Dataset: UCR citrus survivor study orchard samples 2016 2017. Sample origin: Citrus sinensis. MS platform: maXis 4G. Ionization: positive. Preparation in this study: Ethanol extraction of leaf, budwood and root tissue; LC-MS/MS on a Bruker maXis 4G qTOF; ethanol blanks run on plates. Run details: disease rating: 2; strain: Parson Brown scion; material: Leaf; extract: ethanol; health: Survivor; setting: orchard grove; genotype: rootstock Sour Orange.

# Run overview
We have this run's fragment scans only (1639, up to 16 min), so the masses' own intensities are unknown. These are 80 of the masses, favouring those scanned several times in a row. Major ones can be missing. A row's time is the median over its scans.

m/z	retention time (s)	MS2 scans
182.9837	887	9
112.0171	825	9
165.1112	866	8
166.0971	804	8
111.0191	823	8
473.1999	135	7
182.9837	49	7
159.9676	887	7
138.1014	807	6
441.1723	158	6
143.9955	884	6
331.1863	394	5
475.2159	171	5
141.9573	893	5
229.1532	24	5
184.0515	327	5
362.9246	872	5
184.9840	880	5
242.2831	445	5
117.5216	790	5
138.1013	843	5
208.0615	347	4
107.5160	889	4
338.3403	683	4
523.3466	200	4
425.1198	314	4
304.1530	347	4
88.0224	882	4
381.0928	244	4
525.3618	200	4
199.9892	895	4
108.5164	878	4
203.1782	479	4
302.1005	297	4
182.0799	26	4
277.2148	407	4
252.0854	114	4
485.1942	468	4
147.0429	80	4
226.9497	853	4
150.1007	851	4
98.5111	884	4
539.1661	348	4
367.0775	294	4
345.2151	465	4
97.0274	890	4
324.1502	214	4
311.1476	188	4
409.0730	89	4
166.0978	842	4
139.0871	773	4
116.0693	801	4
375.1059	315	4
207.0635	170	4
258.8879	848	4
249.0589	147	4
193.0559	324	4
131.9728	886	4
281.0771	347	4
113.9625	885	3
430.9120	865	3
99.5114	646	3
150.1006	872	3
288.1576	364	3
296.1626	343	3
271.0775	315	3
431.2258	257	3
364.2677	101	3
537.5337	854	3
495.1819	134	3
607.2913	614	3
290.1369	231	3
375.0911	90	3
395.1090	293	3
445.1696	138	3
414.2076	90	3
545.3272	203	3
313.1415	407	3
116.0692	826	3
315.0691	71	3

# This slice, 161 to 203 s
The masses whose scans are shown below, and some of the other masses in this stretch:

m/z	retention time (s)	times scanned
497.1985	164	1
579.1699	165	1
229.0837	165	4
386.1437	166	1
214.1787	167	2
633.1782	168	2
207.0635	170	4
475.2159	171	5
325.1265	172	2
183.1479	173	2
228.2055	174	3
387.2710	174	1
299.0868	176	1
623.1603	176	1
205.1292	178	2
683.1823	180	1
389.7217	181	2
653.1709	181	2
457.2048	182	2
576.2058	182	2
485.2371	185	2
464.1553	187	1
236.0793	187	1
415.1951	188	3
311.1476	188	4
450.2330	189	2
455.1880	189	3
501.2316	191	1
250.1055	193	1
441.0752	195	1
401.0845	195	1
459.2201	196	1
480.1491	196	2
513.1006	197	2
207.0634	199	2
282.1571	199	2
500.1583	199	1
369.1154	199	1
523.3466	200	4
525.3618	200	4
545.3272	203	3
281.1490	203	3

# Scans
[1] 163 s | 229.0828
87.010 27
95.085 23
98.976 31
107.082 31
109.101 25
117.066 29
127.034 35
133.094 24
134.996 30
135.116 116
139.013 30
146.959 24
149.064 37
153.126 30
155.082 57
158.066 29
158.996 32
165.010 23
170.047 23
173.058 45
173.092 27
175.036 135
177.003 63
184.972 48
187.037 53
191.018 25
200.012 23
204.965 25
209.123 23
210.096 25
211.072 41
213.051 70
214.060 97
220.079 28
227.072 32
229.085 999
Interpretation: Precursor loses H2O to 211.072, C3H6 to 187.037, C2H2O3 to 155.082. Ion formula probably C12H14NaO3+. A better scan would help confirm this.

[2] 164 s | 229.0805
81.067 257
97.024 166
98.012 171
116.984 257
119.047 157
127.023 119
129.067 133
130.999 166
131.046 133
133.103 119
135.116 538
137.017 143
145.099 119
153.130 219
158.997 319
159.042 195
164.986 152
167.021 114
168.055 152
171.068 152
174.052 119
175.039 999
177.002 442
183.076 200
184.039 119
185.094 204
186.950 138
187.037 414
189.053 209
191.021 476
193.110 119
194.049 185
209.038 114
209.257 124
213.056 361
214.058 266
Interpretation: Precursor loses CH2O2 to 183.076.

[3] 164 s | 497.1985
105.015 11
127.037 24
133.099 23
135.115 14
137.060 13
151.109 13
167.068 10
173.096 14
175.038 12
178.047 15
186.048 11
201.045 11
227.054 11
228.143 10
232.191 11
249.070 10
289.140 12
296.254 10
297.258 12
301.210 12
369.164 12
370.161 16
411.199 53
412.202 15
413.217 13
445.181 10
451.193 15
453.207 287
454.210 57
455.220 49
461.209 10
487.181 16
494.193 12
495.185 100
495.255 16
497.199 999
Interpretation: Precursor loses CO2 to 453.207, C3H2O3 to 411.199. Ion formula probably C22H34NaO11+. Confidence 0.61.

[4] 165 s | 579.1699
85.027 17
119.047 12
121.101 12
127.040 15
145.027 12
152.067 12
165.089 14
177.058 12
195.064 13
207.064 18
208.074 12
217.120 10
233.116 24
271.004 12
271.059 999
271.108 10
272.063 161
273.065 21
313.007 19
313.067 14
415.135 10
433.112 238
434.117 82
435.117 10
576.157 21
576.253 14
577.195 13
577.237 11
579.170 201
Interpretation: Precursor loses C6H10O4 to 433.112. Tentatively Isorhoifolin, CC1OC(OCC2OC(Oc3cc(O)c4c(=O)cc(-c5ccc(O)cc5)oc4c3)C(O)C(O)C2O)C(O)C(O)C1O or a related isomer (C27H30O14, [M+H]+). Confidence 0.67.

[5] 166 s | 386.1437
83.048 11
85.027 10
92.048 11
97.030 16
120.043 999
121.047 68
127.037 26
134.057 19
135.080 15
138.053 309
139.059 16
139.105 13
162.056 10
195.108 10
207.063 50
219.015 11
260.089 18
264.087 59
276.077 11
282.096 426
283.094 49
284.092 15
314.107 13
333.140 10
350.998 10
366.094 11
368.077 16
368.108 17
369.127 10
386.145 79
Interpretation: Ion C17H24NO9+, likely [M+H]+ of C17H23NO9; structure open. Confidence 0.87. Likely class: Benzene and substituted derivatives.

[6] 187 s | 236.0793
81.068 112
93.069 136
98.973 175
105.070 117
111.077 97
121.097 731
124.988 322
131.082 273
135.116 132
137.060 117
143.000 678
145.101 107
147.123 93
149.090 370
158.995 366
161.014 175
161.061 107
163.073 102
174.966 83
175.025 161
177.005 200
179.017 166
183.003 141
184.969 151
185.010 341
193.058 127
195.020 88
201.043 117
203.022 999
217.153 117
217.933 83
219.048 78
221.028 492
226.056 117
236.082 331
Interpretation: Precursor loses H2O + NH3 to 201.043, C3H9N to 177.005. Fragments with one fitting formula: 105.070 C8H9+.

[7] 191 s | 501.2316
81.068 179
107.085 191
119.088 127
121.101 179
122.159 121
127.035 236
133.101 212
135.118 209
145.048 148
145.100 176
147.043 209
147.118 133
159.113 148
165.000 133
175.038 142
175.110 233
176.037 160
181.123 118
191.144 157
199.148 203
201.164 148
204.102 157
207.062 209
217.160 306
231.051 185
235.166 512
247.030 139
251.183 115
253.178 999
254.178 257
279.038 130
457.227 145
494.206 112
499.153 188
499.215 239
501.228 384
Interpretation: Ion formula probably C24H37O11+.

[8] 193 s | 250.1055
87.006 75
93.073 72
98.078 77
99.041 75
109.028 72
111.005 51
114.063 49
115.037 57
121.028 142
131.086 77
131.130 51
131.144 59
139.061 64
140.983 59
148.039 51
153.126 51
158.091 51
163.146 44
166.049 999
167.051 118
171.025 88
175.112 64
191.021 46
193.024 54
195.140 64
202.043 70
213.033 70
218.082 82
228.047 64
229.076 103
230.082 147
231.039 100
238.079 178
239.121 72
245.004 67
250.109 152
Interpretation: Fragments with one fitting formula: 131.130 C5H15N4+. Formula candidates: C13H16NO4+, score 0.24.

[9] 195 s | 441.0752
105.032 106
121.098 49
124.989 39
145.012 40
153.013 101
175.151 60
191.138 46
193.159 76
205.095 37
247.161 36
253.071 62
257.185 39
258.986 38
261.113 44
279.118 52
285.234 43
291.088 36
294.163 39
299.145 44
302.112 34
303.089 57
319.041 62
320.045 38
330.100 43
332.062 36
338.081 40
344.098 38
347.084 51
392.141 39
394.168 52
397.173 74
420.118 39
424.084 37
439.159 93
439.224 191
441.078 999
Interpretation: The ion is C20H18NaO10+. Another ion of the same compound would help confirm this.

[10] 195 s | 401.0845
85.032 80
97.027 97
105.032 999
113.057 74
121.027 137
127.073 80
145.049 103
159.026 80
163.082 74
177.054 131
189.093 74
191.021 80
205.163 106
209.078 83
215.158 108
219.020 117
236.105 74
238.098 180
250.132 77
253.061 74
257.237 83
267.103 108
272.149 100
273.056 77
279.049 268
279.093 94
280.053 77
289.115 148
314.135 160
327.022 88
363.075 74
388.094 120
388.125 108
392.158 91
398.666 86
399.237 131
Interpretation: Ion formula probably C20H17O9+. Another ion of the same compound would help confirm this. Confidence 0.64.

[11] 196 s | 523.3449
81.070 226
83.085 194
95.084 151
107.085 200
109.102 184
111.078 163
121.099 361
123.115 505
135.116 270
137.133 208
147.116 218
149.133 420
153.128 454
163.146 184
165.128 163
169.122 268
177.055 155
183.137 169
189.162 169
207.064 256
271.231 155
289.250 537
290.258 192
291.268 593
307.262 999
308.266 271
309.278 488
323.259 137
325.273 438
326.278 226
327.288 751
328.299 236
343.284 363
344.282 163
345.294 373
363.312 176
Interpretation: Precursor loses C6H12O6 to 343.284. Fragments with one fitting formula: 149.133 C11H17+, 137.133 C10H17+, 107.085 C8H11+, 83.085 C6H11+, 81.070 C6H9+.

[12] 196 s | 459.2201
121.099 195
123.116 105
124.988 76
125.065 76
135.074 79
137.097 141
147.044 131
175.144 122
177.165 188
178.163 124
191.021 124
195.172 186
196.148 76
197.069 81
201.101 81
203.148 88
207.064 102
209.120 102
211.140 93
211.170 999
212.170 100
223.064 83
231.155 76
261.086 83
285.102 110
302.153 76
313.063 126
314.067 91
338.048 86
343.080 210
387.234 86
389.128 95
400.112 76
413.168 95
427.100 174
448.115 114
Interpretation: The ion is C22H35O10+. A better scan would help confirm this. Much of the strong signal is not assigned to this ion.

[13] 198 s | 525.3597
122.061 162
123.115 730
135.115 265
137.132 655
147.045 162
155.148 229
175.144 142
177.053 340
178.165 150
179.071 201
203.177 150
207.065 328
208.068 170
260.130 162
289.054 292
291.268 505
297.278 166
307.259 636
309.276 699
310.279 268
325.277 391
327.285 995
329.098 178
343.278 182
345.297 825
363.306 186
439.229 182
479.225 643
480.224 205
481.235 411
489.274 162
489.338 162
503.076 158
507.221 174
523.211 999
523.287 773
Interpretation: Precursor loses 2 H2O to 489.338, C6H10O5 to 363.306, C6H12O6 to 345.297. Ion formula probably C26H53O10+. A better scan would help confirm this. Much of the strong signal is not assigned to this ion.

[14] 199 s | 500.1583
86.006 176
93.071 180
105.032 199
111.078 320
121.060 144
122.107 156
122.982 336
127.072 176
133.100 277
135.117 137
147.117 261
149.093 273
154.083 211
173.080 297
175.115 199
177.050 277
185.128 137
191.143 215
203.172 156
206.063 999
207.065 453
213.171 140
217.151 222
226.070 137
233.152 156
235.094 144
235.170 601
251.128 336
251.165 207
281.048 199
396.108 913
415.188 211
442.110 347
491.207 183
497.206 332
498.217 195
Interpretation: Fragments with one fitting formula: 147.117 C11H15+, 135.117 C10H15+, 93.071 C7H9+.

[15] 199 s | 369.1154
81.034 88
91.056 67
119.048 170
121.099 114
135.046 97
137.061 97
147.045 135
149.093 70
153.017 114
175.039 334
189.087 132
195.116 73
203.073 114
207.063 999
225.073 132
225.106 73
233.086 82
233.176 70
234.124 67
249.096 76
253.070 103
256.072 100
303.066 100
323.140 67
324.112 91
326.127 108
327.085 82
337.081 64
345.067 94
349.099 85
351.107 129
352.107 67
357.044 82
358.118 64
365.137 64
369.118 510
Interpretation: Precursor loses C6H10O5 to 207.063. The ion is C17H21O9+. A better scan would help confirm this. Much of the strong signal is not assigned to this ion.

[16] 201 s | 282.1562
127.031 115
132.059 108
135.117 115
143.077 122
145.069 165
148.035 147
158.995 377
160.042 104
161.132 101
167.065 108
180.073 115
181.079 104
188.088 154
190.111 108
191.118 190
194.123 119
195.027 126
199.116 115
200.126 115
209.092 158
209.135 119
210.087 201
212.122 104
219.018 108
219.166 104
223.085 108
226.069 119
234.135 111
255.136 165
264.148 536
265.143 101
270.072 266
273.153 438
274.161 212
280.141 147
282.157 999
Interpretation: Fragments with one fitting formula: 135.117 C10H15+.

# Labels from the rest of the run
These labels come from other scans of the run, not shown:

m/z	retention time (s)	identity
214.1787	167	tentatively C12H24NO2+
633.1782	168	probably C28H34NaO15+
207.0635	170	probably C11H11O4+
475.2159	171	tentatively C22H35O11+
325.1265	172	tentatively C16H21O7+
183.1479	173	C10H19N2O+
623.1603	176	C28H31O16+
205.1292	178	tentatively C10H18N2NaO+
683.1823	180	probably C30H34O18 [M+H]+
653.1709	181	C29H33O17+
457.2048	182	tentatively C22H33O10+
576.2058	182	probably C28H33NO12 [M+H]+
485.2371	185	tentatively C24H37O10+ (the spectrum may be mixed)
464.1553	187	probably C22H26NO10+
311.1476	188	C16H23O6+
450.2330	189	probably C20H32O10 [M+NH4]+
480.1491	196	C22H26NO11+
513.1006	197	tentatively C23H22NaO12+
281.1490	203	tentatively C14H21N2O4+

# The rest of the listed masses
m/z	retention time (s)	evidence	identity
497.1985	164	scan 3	tentatively C22H34NaO11+
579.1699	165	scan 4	tentatively Isorhoifolin or an isomer, C27H30O14 [M+H]+
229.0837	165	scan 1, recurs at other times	tentatively C12H14NaO3+ (perhaps background, or a peak's tail)
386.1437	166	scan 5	probably C17H23NO9 [M+H]+
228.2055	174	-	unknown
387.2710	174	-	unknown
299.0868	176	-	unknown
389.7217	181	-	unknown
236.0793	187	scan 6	unknown
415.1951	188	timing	probably [M+H-H2O]+ of the molecule that gives 450.2330 (C20H32O10)
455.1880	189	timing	probably [M+Na]+ of the molecule that gives 450.2330 (C20H32O10)
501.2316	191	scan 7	tentatively C24H37O11+
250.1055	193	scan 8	unknown
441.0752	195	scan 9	probably C20H18NaO10+
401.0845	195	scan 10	tentatively C20H17O9+
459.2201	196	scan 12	probably C22H35O10+ (the spectrum may be mixed)
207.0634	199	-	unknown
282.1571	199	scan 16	unknown
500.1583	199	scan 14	unknown
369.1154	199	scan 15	probably C17H21O9+ (the spectrum may be mixed)
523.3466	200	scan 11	unknown
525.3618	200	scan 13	tentatively C26H53O10+ (the spectrum may be mixed)
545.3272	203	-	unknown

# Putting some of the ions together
- At 189 s, 3 masses probably come from one molecule, C20H32O10: 450.2330 [M+NH4]+, 455.1880 [M+Na]+ and 415.1951 [M+H-H2O]+.